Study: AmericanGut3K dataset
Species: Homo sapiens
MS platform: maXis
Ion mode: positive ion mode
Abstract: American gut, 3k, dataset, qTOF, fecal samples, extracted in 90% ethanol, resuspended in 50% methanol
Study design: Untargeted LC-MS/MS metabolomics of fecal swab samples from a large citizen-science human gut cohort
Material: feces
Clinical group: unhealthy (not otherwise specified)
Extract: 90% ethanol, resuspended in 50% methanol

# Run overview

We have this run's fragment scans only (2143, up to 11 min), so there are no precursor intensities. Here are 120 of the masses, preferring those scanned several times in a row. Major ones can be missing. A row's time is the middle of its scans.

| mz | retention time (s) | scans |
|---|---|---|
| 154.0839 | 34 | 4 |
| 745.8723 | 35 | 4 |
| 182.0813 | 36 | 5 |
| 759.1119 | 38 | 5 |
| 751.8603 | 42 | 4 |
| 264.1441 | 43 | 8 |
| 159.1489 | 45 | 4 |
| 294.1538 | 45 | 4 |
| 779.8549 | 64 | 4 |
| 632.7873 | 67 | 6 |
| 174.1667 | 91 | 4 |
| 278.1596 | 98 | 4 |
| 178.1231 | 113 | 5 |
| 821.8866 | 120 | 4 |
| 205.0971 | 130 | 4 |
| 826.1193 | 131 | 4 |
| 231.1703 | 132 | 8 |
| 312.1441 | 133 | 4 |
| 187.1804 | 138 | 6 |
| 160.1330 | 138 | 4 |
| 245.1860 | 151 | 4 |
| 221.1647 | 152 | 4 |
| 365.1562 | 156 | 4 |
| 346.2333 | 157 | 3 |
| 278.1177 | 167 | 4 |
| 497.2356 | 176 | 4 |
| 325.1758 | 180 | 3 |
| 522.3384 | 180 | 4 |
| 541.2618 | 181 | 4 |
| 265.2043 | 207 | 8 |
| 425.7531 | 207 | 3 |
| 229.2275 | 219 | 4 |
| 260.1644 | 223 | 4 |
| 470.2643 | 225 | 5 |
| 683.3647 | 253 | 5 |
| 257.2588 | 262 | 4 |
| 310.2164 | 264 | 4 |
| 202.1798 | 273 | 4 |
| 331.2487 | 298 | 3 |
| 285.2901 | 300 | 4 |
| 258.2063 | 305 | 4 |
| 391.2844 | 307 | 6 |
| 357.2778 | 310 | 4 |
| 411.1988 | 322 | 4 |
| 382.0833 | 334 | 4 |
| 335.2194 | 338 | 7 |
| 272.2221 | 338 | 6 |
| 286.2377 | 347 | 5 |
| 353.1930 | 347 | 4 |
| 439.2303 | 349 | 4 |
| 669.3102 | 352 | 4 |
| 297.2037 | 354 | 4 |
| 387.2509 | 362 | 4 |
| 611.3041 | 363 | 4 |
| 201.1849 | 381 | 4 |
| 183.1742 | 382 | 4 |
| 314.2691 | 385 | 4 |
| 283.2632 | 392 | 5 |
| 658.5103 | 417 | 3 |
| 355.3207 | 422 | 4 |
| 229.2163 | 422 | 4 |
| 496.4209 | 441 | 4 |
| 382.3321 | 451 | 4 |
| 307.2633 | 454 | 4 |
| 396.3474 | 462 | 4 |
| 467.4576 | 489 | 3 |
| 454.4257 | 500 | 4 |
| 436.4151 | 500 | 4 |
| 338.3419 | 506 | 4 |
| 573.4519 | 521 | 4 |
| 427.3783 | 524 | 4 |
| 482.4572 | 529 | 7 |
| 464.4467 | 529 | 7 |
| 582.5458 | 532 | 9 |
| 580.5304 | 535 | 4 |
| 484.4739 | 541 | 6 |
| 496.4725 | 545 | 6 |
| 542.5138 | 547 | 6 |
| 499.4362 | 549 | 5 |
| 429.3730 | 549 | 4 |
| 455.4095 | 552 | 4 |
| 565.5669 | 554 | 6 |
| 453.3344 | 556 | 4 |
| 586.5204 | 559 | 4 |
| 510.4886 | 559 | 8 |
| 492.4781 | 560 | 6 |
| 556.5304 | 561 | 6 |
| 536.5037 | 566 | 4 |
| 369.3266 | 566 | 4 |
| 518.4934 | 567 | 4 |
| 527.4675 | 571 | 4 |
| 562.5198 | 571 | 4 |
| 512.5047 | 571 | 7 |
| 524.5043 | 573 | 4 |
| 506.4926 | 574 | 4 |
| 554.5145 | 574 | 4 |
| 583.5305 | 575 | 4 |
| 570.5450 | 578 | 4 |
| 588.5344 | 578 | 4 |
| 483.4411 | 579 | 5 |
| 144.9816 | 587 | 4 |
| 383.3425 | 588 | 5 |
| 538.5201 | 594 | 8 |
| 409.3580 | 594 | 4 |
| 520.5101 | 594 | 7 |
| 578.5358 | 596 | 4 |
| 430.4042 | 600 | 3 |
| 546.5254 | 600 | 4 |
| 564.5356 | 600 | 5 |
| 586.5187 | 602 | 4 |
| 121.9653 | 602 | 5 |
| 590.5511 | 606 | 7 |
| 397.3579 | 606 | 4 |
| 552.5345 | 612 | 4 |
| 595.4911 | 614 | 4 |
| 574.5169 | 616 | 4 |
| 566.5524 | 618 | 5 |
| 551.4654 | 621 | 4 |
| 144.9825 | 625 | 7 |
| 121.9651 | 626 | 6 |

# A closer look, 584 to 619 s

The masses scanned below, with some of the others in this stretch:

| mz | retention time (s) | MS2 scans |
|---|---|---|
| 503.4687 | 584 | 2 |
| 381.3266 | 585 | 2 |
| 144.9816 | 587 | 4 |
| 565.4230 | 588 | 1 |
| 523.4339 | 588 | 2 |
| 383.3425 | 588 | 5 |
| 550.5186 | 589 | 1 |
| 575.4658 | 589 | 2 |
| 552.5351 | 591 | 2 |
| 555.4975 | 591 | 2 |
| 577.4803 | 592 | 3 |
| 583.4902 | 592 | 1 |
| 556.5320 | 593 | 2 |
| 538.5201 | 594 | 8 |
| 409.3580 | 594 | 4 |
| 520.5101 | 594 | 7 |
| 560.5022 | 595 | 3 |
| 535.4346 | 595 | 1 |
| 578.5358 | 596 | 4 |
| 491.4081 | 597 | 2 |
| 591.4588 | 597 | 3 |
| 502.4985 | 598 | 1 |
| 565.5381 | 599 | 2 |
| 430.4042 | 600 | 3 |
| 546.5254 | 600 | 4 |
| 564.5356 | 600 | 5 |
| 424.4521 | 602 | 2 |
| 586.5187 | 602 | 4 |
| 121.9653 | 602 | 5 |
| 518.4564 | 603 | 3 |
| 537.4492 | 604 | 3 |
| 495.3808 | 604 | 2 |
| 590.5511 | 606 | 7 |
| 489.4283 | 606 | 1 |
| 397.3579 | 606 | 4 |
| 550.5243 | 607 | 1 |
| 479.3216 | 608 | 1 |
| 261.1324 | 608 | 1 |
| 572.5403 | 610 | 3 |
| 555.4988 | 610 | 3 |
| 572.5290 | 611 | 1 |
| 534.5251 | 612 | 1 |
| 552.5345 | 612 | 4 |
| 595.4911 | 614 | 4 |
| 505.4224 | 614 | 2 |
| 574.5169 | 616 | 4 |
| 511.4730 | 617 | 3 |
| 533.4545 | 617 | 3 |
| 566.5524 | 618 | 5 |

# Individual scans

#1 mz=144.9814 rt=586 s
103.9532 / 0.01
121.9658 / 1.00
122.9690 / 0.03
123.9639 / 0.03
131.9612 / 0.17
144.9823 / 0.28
Reads as inorganic or metal-containing ion. Estimated probability 0.80.

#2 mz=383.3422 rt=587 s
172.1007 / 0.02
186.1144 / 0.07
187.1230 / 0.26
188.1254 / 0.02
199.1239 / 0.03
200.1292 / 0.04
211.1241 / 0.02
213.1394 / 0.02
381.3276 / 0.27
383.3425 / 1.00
Tentative composition C26H43N2+. A better scan would help confirm this.

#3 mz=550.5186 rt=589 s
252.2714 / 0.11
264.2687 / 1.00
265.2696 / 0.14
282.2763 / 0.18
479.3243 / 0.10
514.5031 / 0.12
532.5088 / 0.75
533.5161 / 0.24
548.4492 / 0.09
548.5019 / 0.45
A weak lead: Cer 35:2;O2, C35H67NO3, [M+H]+. Estimated probability 0.54.
Peaks: 264.2687: C18H34N+ | 532.5088: C35H66NO2+ loss of H2O

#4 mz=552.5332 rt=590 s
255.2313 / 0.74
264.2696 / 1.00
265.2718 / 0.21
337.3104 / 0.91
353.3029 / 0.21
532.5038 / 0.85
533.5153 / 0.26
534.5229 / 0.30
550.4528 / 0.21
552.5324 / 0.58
Ion formula C35H70NO3+; adduct and structure open. A better scan would help confirm this.

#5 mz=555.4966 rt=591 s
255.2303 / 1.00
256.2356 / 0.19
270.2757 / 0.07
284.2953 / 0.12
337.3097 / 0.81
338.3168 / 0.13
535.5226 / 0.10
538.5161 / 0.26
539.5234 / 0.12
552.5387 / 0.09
Tentative composition C34H67O5+.
Peaks: 255.2303: C16H31O2+ | 337.3097: C22H41O2+

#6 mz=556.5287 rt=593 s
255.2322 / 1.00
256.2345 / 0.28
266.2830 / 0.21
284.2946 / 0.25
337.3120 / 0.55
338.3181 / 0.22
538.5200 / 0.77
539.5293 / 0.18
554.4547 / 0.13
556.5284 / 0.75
Tentative composition C34H70NO4+.

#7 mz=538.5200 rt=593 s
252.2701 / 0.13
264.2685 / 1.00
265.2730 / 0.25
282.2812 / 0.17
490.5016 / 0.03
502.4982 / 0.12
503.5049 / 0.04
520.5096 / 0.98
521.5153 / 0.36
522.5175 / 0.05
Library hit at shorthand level: Cer 18:1;O2/16:0 | C34H67NO3 | [M+H]+. Class: ceramide.
Peaks: 264.2685: C18H34N+ | 502.4982: C34H64NO+ loss of 2 H2O

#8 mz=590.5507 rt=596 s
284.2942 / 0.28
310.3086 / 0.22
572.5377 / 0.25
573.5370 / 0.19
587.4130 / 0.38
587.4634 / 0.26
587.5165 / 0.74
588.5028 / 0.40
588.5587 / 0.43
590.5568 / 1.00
Mass differences fit H2O to 572.5377. No formula scored well. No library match.

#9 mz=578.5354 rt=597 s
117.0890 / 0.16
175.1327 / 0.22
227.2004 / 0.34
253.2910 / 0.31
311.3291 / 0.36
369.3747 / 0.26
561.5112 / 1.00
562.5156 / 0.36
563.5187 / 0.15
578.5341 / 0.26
No formula scored well. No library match.

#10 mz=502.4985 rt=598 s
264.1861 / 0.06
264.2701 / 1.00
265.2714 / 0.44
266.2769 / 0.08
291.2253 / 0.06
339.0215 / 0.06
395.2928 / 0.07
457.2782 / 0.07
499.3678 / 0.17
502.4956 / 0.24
Comes out with scan 7, and together they fit one molecule, C34H67NO3, as [M+H]+ there and [M+H-2H2O]+ here. So this ion is probably C34H64NO+.

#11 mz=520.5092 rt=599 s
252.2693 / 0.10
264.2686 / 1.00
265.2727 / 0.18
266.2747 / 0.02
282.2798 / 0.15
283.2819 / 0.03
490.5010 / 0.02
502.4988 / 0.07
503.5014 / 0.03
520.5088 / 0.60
Elutes with scan 7, and the two masses fit one molecule, C34H67NO3, as [M+H]+ there and [M+H-H2O]+ here. That would make the ion C34H66NO2+.
Peaks: 264.2686: C18H34N+ | 520.5088: C34H66NO2+ precursor

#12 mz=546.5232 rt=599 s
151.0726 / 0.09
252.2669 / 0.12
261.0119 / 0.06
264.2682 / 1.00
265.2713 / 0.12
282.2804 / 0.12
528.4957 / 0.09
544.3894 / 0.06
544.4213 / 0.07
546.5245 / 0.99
Tentative composition C36H68NO2+. Estimated probability 0.90. Class: Sphingolipids.
Peaks: 252.2669: C17H34N+ | 264.2682: C18H34N+ | 546.5245: C36H68NO2+ precursor

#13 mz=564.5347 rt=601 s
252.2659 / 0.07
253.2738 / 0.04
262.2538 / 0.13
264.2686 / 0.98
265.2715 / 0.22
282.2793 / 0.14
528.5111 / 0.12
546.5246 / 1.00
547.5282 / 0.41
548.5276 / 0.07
[M+H]+ of Cer 18:1;O2/18:1, C36H69NO3 (rule-based lipid annotation).
Peaks: 264.2686: C18H34N+ | 282.2793: C18H36NO+ | 528.5111: C36H66NO+ loss of 2 H2O | 546.5246: C36H68NO2+ loss of H2O

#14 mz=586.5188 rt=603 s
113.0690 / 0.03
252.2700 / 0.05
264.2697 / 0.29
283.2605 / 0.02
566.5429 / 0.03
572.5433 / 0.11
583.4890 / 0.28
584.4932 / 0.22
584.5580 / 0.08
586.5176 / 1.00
Appears at about the same time as scan 13, and the two masses fit one molecule, C36H69NO3, as [M+H]+ there and [M+Na]+ here. That would make the ion C36H69NNaO3+.

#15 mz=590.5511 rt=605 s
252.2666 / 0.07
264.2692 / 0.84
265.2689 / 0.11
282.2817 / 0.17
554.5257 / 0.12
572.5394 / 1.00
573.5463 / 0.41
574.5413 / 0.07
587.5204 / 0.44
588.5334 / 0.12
Tentative composition C38H72NO3+. Another ion of the same compound would help confirm this.

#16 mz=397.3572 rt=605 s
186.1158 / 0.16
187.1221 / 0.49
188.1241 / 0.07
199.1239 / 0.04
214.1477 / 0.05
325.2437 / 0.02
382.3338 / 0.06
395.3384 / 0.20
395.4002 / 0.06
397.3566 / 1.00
Tentative composition C27H45N2+. Estimated probability 0.53.
Peaks: 187.1221: C12H15N2+ | 382.3338: C26H42N2+• | 397.3566: C27H45N2+ precursor

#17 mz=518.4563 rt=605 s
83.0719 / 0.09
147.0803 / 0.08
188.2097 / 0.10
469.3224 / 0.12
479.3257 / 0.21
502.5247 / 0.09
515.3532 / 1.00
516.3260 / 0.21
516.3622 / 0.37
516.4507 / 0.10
No formula scored well. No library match.

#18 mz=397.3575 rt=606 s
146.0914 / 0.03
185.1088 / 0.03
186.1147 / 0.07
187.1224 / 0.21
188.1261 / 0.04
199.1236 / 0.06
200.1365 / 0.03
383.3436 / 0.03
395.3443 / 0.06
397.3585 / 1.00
Tentative composition C27H45N2+.

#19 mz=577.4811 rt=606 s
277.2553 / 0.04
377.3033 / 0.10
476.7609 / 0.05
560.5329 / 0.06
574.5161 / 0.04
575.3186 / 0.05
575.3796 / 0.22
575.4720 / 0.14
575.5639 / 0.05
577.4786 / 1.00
Ion formula C34H66NaO5+; adduct and structure open. Another ion of the same compound would help confirm this.

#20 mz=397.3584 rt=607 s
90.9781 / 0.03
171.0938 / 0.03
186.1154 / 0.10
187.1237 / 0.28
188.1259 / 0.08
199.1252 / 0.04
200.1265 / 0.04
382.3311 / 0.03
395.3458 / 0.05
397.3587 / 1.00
Tentative composition C27H45N2+. A better scan would help confirm this.

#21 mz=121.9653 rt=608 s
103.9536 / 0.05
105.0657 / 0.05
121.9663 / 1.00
Reads as inorganic or metal-containing ion. A better scan would help confirm this. Estimated probability 0.71.

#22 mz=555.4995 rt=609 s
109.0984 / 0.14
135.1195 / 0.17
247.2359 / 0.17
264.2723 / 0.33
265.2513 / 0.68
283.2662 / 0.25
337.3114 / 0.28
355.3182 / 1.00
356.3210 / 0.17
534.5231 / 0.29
Ion formula C34H67O5+; adduct and structure open. A better scan would help confirm this. Some main peaks are unassigned, so the spectrum may be mixed.

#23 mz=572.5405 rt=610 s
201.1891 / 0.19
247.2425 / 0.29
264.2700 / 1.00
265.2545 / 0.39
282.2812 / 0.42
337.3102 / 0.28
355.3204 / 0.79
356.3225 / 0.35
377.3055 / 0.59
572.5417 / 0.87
Tentative composition C38H70NO2+.

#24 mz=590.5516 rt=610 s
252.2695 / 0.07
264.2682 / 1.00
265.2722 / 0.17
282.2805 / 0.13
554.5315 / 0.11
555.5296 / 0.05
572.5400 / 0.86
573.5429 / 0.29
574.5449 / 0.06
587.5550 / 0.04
A weak lead: Cer 38:3;O2, C38H71NO3, [M+H]+. Estimated probability 0.61.
Peaks: 264.2682: C18H34N+ | 572.5400: C38H70NO2+ loss of H2O

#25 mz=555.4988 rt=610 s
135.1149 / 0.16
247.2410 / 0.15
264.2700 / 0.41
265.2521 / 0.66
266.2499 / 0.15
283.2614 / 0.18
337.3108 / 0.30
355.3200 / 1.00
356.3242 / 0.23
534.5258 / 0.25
Tentative composition C34H67O5+.

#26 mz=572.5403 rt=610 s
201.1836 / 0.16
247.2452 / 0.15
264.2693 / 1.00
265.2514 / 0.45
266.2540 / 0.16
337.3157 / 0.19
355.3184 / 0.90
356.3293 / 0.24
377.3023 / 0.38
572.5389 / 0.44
Tentative composition C38H70NO2+. Some main peaks are unassigned, so the spectrum may be mixed.

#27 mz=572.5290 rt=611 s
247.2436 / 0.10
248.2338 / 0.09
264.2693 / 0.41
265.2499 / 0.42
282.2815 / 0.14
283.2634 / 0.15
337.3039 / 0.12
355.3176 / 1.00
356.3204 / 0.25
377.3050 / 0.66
No formula scored well. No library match.

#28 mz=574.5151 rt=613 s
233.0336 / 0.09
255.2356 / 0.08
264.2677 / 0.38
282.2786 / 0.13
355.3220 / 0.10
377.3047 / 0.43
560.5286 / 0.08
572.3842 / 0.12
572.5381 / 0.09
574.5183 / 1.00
Tentative composition C35H69NNaO3+. Another ion of the same compound would help confirm this.

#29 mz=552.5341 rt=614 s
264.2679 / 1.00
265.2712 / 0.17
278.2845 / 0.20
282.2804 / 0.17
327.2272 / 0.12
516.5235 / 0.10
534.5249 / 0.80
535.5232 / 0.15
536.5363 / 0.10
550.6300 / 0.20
Likely formula C35H69NO3 ([M+H]+, ion C35H70NO3+).

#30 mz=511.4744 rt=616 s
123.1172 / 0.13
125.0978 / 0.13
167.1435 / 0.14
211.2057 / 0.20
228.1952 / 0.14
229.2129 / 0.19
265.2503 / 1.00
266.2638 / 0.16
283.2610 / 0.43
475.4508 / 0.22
No formula scored well. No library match.

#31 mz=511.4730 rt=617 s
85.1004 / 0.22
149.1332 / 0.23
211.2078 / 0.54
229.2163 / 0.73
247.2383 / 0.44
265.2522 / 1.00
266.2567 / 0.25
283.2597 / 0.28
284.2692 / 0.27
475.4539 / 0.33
Tentative composition C32H63O4+.

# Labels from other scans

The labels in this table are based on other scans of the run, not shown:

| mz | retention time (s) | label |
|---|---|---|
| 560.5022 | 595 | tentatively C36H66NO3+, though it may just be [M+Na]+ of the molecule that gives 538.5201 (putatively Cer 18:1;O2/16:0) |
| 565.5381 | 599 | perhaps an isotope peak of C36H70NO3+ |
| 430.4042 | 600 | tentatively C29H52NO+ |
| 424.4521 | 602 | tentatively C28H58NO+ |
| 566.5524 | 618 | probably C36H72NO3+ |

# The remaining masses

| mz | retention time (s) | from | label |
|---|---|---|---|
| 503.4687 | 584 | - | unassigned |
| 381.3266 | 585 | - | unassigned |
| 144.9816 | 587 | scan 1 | probably an inorganic or metal-containing ion |
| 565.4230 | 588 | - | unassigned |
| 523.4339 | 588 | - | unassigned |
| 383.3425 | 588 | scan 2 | tentatively C26H43N2+ |
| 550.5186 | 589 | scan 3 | tentatively Cer 35:2;O2, C35H67NO3 [M+H]+ |
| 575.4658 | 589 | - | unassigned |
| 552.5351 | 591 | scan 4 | probably C35H70NO3+ |
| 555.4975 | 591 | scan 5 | tentatively C34H67O5+ |
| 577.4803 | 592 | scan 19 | probably C34H66NaO5+ |
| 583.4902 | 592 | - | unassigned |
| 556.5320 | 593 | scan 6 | tentatively C34H70NO4+ |
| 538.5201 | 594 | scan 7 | putatively Cer 18:1;O2/16:0, C34H67NO3 [M+H]+ |
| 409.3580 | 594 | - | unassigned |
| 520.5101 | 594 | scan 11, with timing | probably [M+H-H2O]+ of the molecule that gives 538.5201 (putatively Cer 18:1;O2/16:0) |
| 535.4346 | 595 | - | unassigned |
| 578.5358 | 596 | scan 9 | unassigned |
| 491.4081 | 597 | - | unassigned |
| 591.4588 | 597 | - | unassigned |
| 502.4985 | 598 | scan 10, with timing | probably [M+H-2H2O]+ of the molecule that gives 538.5201 (putatively Cer 18:1;O2/16:0) |
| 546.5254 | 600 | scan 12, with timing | probably [M+H-H2O]+ of the molecule that gives 564.5356 (Cer 18:1;O2/18:1) |
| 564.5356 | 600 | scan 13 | Cer 18:1;O2/18:1, C36H69NO3 [M+H]+ |
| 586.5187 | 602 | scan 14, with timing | probably [M+Na]+ of the molecule that gives 564.5356 (Cer 18:1;O2/18:1) |
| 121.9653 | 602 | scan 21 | probably an inorganic or metal-containing ion |
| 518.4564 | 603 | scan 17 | unassigned |
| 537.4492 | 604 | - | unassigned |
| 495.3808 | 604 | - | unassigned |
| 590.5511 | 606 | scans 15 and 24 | tentatively Cer 38:3;O2, C38H71NO3 [M+H]+ |
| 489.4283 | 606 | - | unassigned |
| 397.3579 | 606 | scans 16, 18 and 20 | tentatively C27H45N2+ |
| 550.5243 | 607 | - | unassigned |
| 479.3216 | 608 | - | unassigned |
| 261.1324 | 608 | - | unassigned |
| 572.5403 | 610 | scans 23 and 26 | tentatively C38H70NO2+ |
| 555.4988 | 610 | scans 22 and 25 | probably C34H67O5+ (the spectrum may be mixed) |
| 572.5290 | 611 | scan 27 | unassigned |
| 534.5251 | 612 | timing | probably [M+H-H2O]+ of the molecule that gives 552.5345 (C35H69NO3) |
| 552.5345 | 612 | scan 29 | probably C35H69NO3 [M+H]+ |
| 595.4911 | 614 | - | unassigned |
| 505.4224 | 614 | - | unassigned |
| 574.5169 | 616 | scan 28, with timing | probably [M+Na]+ of the molecule that gives 552.5345 (C35H69NO3) |
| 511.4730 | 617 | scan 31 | tentatively C32H63O4+ |
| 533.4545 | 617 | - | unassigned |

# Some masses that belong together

- At 594 s, 3 masses probably come from one molecule, putatively Cer 18:1;O2/16:0 (C34H67NO3): 538.5201 [M+H]+, 520.5101 [M+H-H2O]+ and 502.4985 [M+H-2H2O]+.
- At 600 s, 3 masses probably come from one molecule, Cer 18:1;O2/18:1 (C36H69NO3): 564.5356 [M+H]+, 586.5187 [M+Na]+ and 546.5254 [M+H-H2O]+.
- At 612 s, 3 masses probably come from one molecule, C35H69NO3: 552.5345 [M+H]+, 574.5169 [M+Na]+ and 534.5251 [M+H-H2O]+.